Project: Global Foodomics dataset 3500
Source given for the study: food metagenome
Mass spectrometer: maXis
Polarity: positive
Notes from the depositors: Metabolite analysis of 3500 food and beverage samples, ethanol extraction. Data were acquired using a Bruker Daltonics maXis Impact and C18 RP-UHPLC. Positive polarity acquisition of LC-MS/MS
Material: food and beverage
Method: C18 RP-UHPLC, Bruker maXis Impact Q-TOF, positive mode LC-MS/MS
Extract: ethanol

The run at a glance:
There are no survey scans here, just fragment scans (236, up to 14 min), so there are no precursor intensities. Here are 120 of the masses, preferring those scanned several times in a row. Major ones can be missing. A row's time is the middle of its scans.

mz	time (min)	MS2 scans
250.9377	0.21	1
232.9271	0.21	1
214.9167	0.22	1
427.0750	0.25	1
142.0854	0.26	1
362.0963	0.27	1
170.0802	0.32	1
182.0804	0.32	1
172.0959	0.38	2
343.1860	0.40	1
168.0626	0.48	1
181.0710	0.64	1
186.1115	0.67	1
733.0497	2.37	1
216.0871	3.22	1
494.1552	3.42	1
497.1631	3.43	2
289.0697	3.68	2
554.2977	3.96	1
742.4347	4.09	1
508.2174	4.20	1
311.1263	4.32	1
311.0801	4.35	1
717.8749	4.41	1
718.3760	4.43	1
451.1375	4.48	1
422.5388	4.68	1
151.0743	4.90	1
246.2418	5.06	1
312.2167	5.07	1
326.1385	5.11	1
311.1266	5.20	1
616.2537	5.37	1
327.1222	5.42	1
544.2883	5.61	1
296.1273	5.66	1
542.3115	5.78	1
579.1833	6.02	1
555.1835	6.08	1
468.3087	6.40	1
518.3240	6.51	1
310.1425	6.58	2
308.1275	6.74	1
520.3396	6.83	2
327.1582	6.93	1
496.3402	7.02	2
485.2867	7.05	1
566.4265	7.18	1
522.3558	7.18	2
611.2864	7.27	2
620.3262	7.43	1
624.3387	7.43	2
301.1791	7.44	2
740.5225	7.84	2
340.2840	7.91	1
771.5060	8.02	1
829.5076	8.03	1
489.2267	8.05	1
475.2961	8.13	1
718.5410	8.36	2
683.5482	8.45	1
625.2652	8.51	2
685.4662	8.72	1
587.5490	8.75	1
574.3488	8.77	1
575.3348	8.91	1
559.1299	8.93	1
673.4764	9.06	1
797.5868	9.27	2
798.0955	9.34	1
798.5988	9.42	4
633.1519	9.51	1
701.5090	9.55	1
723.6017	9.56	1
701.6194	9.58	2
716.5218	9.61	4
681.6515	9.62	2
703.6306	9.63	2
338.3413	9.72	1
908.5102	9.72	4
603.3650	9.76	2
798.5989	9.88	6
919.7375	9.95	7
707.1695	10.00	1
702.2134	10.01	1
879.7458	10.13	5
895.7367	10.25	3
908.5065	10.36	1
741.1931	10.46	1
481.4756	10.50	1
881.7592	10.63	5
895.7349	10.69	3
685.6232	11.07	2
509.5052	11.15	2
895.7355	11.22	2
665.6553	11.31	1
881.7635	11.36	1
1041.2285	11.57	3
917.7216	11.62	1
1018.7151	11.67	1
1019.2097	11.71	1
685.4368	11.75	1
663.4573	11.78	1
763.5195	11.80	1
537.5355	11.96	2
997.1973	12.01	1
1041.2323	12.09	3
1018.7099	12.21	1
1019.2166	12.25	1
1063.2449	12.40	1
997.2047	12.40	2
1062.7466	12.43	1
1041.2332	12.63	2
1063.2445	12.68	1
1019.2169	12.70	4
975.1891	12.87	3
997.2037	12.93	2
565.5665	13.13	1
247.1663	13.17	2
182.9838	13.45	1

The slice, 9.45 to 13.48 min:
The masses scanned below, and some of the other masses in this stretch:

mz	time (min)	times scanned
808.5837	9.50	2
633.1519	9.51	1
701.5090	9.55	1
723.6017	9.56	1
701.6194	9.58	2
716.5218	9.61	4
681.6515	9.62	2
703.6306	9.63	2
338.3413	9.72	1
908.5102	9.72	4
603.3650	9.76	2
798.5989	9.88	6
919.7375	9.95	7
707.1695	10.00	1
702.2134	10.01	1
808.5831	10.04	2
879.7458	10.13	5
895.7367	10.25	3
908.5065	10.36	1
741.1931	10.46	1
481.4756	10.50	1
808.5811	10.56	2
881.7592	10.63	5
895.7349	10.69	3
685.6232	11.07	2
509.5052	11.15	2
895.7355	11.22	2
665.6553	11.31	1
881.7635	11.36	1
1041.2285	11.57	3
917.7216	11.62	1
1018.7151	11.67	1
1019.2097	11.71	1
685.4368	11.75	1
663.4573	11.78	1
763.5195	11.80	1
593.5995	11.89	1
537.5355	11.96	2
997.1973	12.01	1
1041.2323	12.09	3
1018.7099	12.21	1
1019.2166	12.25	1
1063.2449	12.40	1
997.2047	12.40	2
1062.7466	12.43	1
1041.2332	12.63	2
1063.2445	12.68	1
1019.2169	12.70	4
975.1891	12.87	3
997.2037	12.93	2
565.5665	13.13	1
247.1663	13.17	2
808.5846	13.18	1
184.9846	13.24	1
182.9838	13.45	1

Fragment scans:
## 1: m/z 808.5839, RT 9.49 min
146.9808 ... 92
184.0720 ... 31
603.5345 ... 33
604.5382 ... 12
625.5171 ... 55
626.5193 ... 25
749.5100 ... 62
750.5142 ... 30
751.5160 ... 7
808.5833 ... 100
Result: C44H84NNaO8P+; most likely C44H84NO8P as [M+Na]+. No structure assigned. Class: Glycerophospholipids.
Annotated peaks: 808.5833 precursor; 749.5100 C41H75NaO8P+ loss of C3H9N; 146.9808 C2H5NaO4P+

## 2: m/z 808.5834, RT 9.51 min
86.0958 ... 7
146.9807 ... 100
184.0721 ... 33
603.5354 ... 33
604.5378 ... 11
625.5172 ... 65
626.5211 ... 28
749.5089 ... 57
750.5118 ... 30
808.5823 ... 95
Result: C44H84NNaO8P+; most likely C44H84NO8P as [M+Na]+. No structure assigned. Class: Glycerophospholipids.
Annotated peaks: 750.5118 C41H76NaO8P+•; 749.5089 C41H75NaO8P+ loss of C3H9N; 146.9807 C2H5NaO4P+; 86.0958 C5H12N+

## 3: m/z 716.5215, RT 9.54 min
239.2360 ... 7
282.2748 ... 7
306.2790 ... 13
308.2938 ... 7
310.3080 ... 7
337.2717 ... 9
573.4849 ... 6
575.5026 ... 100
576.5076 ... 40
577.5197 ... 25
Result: phosphatidylethanolamine; PE 34:2; C39H74NO8P; [M+H]+.
Annotated peaks: 577.5197 C37H69O4+; 575.5026 C37H67O4+; 573.4849 C37H65O4+; 337.2717 C21H37O3+; 310.3080 C20H40NO+; 308.2938 C20H38NO+; 306.2790 C20H36NO+; 239.2360 C16H31O+

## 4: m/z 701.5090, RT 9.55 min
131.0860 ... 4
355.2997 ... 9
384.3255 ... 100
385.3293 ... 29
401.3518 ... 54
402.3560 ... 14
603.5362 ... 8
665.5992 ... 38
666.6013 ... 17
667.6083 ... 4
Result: Tentative composition C39H74O8P+. This scan alone may not settle the call.

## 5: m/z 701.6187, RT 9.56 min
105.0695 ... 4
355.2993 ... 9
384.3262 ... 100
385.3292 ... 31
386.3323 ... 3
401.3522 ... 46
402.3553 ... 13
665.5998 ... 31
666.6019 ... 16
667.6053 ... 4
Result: Tentative composition C44H81N2O4+. Class: Fatty Acyls.
Annotated peaks: 666.6019 C44H78N2O2+•; 665.5998 C44H77N2O2+ loss of 2 H2O; 401.3522 C26H45N2O+; 384.3262 C26H42NO+; 355.2993 C25H39O+; 105.0695 C8H9+
Ranked candidates for C44H80N2O4 [M+H]+: CCCCCCC(O)CCCCCCCCCCC(=O)NCc1cccc(CNC(=O)CCCCCCCCCCC(O)CCCCCC)c1 28%; CCCCCCC(O)CCCCCCCCCCC(=O)NCc1ccc(CNC(=O)CCCCCCCCCCC(O)CCCCCC)cc1 17%; CCCCCCCC(O)CCCCCCCCCC(=O)NCc1cccc(CNC(=O)CCCCCCCCCC(O)CCCCCCC)c1 3%; none of these 52%

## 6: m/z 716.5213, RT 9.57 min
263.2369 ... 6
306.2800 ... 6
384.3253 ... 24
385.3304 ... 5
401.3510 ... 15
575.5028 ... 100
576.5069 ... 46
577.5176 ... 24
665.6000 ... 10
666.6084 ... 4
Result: PE 34:2, C39H74NO8P, [M+H]+; phosphatidylethanolamine by its class-specific fragments. Sum composition; the individual chains are not resolved.
Annotated peaks: 577.5176 C37H69O4+; 575.5028 C37H67O4+; 384.3253 C26H42NO+; 306.2800 C20H36NO+; 263.2369 C18H31O+

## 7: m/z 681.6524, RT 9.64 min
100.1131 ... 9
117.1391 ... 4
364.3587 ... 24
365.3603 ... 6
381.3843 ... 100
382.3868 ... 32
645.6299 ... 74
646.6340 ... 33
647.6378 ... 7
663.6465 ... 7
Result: Tentatively CCCCCCC(O)CCCCCCCCCCC(=O)NCCCCCCNC(=O)CCCCCCCCCCC(O)CCCCCC or a related isomer (C42H84N2O4, [M+H]+). Class: Fatty Acyls.
Annotated peaks: 645.6299 C42H81N2O2+ loss of 2 H2O; 381.3843 C24H49N2O+; 364.3587 C24H46NO+

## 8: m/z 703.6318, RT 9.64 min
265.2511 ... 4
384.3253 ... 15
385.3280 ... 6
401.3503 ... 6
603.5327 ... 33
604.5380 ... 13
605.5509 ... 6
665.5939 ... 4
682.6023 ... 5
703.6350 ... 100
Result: Appears at about the same time as scan 7, and together they fit one molecule, C42H84N2O4, as [M+H]+ there and [M+Na]+ here. Without that clue: Tentatively CCCCCCCCC=CCCCCCCCC(=O)OCC(CN1CCN(C)CC1)OC(=O)CCCCCCCC=CCCCCCCCC or a related isomer (C44H82N2O4, [M+H]+). This scan alone may not settle the call.
Annotated peaks: 703.6350 precursor; 603.5327 C39H71O4+; 401.3503 C26H45N2O+; 384.3253 C26H42NO+; 265.2511 C18H33O+

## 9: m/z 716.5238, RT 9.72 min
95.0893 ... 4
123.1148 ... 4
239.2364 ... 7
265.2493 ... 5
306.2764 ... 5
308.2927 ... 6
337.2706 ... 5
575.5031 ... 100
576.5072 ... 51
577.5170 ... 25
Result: Level 3: PE 34:2 | C39H74NO8P | [M+H]+.
Annotated peaks: 577.5170 C37H69O4+; 576.5072 C33H71NO4P+; 575.5031 C37H67O4+; 337.2706 C21H37O3+; 308.2927 C20H38NO+; 306.2764 C20H36NO+; 239.2364 C16H31O+

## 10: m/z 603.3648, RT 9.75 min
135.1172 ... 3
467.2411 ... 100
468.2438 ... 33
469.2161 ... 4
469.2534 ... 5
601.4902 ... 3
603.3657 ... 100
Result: Formula candidates: C31H56O9P+, score 0.22.

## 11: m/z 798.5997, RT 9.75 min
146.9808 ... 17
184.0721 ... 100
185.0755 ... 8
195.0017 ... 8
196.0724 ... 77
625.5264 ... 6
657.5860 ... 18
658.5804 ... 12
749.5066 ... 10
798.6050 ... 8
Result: The ion is C45H85NO8P+. Class: Glycerophospholipids.
Annotated peaks: 798.6050 precursor; 196.0724 C6H15NO4P+; 184.0721 C5H15NO4P+

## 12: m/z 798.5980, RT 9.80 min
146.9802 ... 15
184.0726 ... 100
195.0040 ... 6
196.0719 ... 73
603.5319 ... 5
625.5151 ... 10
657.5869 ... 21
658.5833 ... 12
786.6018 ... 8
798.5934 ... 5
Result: The ion is C45H85NO8P+. Class: Glycerophospholipids.
Annotated peaks: 798.5934 precursor; 658.5833 C39H81NO4P+; 625.5151 C34H74O7P+; 603.5319 C39H71O4+; 196.0719 C6H15NO4P+; 195.0040 C5H8O6P+; 184.0726 C5H15NO4P+

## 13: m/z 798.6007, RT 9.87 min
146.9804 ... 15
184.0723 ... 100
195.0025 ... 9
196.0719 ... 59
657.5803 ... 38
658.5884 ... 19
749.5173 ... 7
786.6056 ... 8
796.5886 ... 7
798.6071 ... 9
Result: The ion is C45H85NO8P+. Class: Glycerophospholipids.
Annotated peaks: 798.6071 precursor; 658.5884 C39H81NO4P+; 657.5803 C43H77O4+; 196.0719 C6H15NO4P+; 184.0723 C5H15NO4P+

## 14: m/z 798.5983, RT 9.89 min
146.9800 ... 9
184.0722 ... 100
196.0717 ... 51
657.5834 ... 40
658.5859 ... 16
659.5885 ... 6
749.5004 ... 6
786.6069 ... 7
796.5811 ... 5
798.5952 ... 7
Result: The ion is C45H85NO8P+. Class: Glycerophospholipids.
Annotated peaks: 798.5952 precursor; 657.5834 C43H77O4+; 196.0717 C6H15NO4P+; 184.0722 C5H15NO4P+

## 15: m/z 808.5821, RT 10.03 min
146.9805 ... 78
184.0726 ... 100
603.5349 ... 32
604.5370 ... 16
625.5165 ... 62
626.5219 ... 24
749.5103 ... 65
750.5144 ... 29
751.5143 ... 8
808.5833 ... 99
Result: C44H84NNaO8P+ fits the precursor's mass; [M+Na]+ of C44H84NO8P. Structure not assigned.
Annotated peaks: 808.5833 precursor; 749.5103 C41H75NaO8P+ loss of C3H9N; 146.9805 C2H5NaO4P+

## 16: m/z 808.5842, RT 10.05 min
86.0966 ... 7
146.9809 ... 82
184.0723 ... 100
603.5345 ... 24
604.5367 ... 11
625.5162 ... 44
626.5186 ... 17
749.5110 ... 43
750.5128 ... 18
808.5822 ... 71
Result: Tentative composition C44H84NNaO8P+. Class: Glycerophospholipids. This ion alone may not settle the call.
Annotated peaks: 808.5822 precursor; 749.5110 C41H75NaO8P+ loss of C3H9N; 146.9809 C2H5NaO4P+; 86.0966 C5H12N+

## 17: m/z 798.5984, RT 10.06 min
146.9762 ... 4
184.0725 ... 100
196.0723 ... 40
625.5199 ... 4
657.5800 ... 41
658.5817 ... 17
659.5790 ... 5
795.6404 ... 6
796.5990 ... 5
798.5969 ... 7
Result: The ion is C45H85NO8P+. Class: Glycerophospholipids.
Annotated peaks: 798.5969 precursor; 657.5800 C43H77O4+; 196.0723 C6H15NO4P+; 184.0725 C5H15NO4P+

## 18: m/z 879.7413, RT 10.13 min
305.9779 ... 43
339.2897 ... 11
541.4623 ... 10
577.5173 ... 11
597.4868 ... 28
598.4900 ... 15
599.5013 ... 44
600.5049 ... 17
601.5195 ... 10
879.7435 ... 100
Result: C57H99O6+; most likely C57H98O6 as [M+H]+. No structure assigned. Class: Glycerolipids.
Annotated peaks: 879.7435 precursor; 601.5195 C39H69O4+; 599.5013 C39H67O4+; 598.4900 C39H66O4+•; 597.4868 C39H65O4+; 577.5173 C37H69O4+; 541.4623 C36H61O3+; 339.2897 C21H39O3+

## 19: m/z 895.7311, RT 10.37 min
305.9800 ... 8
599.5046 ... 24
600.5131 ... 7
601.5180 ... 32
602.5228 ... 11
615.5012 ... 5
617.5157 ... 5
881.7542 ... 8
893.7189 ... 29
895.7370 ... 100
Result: Tentative composition C57H99O7+.
Annotated peaks: 895.7370 precursor; 617.5157 C39H69O5+; 615.5012 C39H67O5+; 601.5180 C39H69O4+; 600.5131 C39H68O4+•; 599.5046 C39H67O4+

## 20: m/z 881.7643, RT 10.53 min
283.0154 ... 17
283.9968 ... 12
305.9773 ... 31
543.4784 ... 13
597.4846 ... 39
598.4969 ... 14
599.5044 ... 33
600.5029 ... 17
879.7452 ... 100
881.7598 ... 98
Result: Tentative composition C57H101O6+. This scan alone may not settle the call.

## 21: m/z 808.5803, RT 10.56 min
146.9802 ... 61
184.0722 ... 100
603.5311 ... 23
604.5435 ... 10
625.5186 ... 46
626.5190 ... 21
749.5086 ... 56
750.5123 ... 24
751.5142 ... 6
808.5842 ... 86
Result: Ion C44H84NNaO8P+; neutral C44H84NO8P, RDBE 4; structure open.
Annotated peaks: 808.5842 precursor; 749.5086 C41H75NaO8P+ loss of C3H9N; 146.9802 C2H5NaO4P+

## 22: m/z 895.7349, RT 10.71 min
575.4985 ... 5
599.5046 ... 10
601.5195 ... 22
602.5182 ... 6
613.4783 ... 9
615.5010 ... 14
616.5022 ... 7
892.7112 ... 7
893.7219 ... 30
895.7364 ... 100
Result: Tentative composition C57H99O7+.
Annotated peaks: 895.7364 precursor; 616.5022 C39H68O5+•; 615.5010 C39H67O5+; 613.4783 C39H65O5+; 601.5195 C39H69O4+; 599.5046 C39H67O4+; 575.4985 C37H67O4+

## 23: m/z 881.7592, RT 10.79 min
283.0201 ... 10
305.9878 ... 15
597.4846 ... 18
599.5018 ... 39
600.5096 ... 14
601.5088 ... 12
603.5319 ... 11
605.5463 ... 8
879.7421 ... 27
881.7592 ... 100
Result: C57H101O6+; most likely C57H100O6 as [M+H]+. No structure assigned. Class: Glycerolipids.
Annotated peaks: 881.7592 precursor; 605.5463 C39H73O4+; 603.5319 C39H71O4+; 600.5096 C39H68O4+•; 599.5018 C39H67O4+; 597.4846 C39H65O4+

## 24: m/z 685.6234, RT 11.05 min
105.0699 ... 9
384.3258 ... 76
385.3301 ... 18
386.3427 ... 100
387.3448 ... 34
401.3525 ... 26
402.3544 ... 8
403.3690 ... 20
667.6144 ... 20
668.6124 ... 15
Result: Tentative composition C44H81N2O3+.
Annotated peaks: 667.6144 C44H79N2O2+ loss of H2O; 403.3690 C26H47N2O+; 401.3525 C26H45N2O+; 386.3427 C26H44NO+; 384.3258 C26H42NO+; 105.0699 C8H9+
Ranked candidates for C44H80N2O3 [M+H]+: CCCCCCCCCCCCCCCCCC(=O)NCc1cccc(CNC(=O)CCCCCCCCCCC(O)CCCCCC)c1 26%; none of these 74%

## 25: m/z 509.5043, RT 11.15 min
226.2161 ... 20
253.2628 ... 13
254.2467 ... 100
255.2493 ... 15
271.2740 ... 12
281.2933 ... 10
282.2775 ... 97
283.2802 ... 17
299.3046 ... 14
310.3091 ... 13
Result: Tentatively N-[2-(tetradecanoylamino)ethyl]hexadecanamide, CCCCCCCCCCCCCCCC(=O)NCCNC(=O)CCCCCCCCCCCCC or a related isomer (C32H64N2O2, [M+H]+). Class: Fatty Acyls.
Annotated peaks: 310.3091 C20H40NO+; 299.3046 C18H39N2O+; 282.2775 C18H36NO+; 281.2933 C18H37N2+; 271.2740 C16H35N2O+; 254.2467 C16H32NO+; 253.2628 C16H33N2+; 226.2161 C14H28NO+

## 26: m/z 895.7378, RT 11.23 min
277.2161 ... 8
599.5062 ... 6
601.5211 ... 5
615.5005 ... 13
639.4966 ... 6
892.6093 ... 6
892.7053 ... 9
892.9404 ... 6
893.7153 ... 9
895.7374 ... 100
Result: Not annotated.

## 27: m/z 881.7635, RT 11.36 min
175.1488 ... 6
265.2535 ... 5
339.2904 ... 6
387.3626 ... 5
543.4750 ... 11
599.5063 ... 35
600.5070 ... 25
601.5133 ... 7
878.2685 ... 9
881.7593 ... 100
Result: Tentative composition C57H101O6+. Class: Glycerolipids.
Annotated peaks: 881.7593 precursor; 600.5070 C39H68O4+•; 543.4750 C36H63O3+; 387.3626 C27H47O+; 339.2904 C21H39O3+; 265.2535 C18H33O+; 175.1488 C13H19+

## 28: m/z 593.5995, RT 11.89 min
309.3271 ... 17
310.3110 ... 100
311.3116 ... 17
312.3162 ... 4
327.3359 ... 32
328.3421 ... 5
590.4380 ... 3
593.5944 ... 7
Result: [M+H]+ of C38H76N2O2; probably CCCCCCCCCCCCCCCCCC(=O)NCCNC(=O)CCCCCCCCCCCCCCCCC or a near isomer. Class: Fatty Acyls.
Annotated peaks: 593.5944 precursor; 327.3359 C20H43N2O+; 310.3110 C20H40NO+; 309.3271 C20H41N2+

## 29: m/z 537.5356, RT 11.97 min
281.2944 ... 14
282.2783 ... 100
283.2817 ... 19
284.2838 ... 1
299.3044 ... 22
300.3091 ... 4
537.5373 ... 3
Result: Tentatively N-[2-(hexadecanoylamino)ethyl]hexadecanamide, CCCCCCCCCCCCCCCC(=O)NCCNC(=O)CCCCCCCCCCCCCCC or a related isomer (C34H68N2O2, [M+H]+). Class: Fatty Acyls.
Annotated peaks: 537.5373 precursor; 299.3044 C18H39N2O+; 282.2783 C18H36NO+; 281.2944 C18H37N2+

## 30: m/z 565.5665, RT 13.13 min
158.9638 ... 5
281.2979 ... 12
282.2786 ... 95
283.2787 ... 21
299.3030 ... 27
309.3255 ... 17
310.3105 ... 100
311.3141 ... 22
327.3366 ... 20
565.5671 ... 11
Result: Tentatively N-[2-(hexadecanoylamino)ethyl]octadecanamide, CCCCCCCCCCCCCCCCCC(=O)NCCNC(=O)CCCCCCCCCCCCCCC or a related isomer (C36H72N2O2, [M+H]+). Class: Fatty Acyls.
Annotated peaks: 565.5671 precursor; 327.3366 C20H43N2O+; 310.3105 C20H40NO+; 309.3255 C20H41N2+; 299.3030 C18H39N2O+; 282.2786 C18H36NO+

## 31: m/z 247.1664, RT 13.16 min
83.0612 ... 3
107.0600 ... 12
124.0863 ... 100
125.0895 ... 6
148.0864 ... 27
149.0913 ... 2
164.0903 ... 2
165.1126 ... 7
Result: Tentative composition C12H19N6+.
Annotated peaks: 165.1126 C8H13N4+ loss of C4H6N2; 148.0864 C8H10N3+ loss of C4H9N3; 124.0863 C6H10N3+; 107.0600 C6H7N2+

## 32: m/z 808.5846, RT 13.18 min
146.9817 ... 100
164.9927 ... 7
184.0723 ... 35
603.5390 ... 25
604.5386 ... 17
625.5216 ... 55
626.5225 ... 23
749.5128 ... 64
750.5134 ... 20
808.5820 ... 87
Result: C44H84NNaO8P+; most likely C44H84NO8P as [M+Na]+. No structure assigned. Class: Glycerophospholipids.
Annotated peaks: 808.5820 precursor; 164.9927 C2H7NaO5P+; 146.9817 C2H5NaO4P+

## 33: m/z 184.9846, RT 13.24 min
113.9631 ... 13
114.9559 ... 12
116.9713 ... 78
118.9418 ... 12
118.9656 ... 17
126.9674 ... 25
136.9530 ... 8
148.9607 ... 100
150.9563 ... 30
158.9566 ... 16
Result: Likely inorganic or metal-containing ion.

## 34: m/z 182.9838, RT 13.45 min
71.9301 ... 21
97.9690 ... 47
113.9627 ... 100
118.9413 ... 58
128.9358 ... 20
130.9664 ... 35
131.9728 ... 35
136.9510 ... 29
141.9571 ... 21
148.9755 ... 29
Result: Likely inorganic or metal-containing ion.

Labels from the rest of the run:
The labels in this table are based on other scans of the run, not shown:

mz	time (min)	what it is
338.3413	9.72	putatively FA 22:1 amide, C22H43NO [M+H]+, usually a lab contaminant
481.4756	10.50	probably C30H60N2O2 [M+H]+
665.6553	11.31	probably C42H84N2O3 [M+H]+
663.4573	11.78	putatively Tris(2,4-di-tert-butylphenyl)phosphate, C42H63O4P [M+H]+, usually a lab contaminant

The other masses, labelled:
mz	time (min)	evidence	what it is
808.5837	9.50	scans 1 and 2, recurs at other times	probably C44H84NO8P [M+Na]+ (perhaps background, or a peak's tail)
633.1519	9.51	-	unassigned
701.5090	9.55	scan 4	tentatively C39H74O8P+
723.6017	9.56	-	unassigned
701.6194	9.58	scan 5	tentatively C44H81N2O4+
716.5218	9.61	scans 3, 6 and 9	PE 34:2, C39H74NO8P [M+H]+
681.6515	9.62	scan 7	tentatively CCCCCCC(O)CCCCCCCCCCC(=O)NCCCCCCNC(=O)CCCCCCCCCCC(O)CCCCCC or an isomer, C42H84N2O4 [M+H]+, usually a lab contaminant
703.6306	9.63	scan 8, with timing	tentatively CCCCCCCCC=CCCCCCCCC(=O)OCC(CN1CCN(C)CC1)OC(=O)CCCCCCCC=CCCCCCCCC or an isomer, C44H82N2O4 [M+H]+, though it may just be [M+Na]+ of the molecule that gives 681.6515 (C42H84N2O4), usually a lab contaminant
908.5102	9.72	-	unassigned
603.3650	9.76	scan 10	unassigned
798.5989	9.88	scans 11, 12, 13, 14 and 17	C45H85NO8P+
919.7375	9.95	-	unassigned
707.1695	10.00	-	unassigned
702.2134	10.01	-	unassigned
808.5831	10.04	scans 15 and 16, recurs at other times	probably C44H84NO8P [M+Na]+ (perhaps background, or a peak's tail)
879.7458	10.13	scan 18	probably C57H98O6 [M+H]+
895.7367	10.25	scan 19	tentatively C57H99O7+
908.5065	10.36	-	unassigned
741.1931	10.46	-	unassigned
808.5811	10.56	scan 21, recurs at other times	C44H84NNaO8P+ (perhaps background, or a peak's tail)
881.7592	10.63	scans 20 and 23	probably C57H100O6 [M+H]+
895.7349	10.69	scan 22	tentatively C57H99O7+
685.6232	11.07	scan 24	tentatively C44H81N2O3+
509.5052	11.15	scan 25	tentatively N-[2-(tetradecanoylamino)ethyl]hexadecanamide or an isomer, C32H64N2O2 [M+H]+, usually a lab contaminant
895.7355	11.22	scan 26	unassigned
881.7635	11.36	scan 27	tentatively C57H101O6+
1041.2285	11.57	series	likely an ethoxylated polymer, one of a series 44.026 Da apart in neutral mass
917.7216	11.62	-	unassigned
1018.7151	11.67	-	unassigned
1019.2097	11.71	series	likely an ethoxylated polymer, one of a series 44.026 Da apart in neutral mass
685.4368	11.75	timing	probably [M+Na]+ of the molecule that gives 663.4573 (putatively Tris(2,4-di-tert-butylphenyl)phosphate), usually a lab contaminant
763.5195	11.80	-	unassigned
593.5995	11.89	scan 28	likely CCCCCCCCCCCCCCCCCC(=O)NCCNC(=O)CCCCCCCCCCCCCCCCC or an isomer, C38H76N2O2 [M+H]+, usually a lab contaminant
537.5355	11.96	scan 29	tentatively N-[2-(hexadecanoylamino)ethyl]hexadecanamide or an isomer, C34H68N2O2 [M+H]+, usually a lab contaminant
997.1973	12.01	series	likely an ethoxylated polymer, one of a series 44.026 Da apart in neutral mass
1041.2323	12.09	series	likely an ethoxylated polymer, one of a series 44.026 Da apart in neutral mass
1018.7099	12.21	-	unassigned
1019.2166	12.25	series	likely an ethoxylated polymer, one of a series 44.026 Da apart in neutral mass
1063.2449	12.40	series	likely an ethoxylated polymer, one of a series 44.026 Da apart in neutral mass
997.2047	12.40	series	likely an ethoxylated polymer, one of a series 44.026 Da apart in neutral mass
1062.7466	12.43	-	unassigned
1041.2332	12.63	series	likely an ethoxylated polymer, one of a series 44.026 Da apart in neutral mass
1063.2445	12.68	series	likely an ethoxylated polymer, one of a series 44.026 Da apart in neutral mass
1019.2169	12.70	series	likely an ethoxylated polymer, one of a series 44.026 Da apart in neutral mass
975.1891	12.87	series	likely an ethoxylated polymer, one of a series 44.026 Da apart in neutral mass
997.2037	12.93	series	likely an ethoxylated polymer, one of a series 44.026 Da apart in neutral mass
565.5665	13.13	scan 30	tentatively N-[2-(hexadecanoylamino)ethyl]octadecanamide or an isomer, C36H72N2O2 [M+H]+, usually a lab contaminant
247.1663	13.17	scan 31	tentatively C12H19N6+
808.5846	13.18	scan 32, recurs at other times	probably C44H84NO8P [M+Na]+ (perhaps background, or a peak's tail)
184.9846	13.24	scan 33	probably an inorganic or metal-containing ion
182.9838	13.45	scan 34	probably an inorganic or metal-containing ion

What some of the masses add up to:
- At 11.78 min, 2 masses probably come from one molecule, putatively Tris(2,4-di-tert-butylphenyl)phosphate (C42H63O4P), usually a lab contaminant: 663.4573 [M+H]+ and 685.4368 [M+Na]+.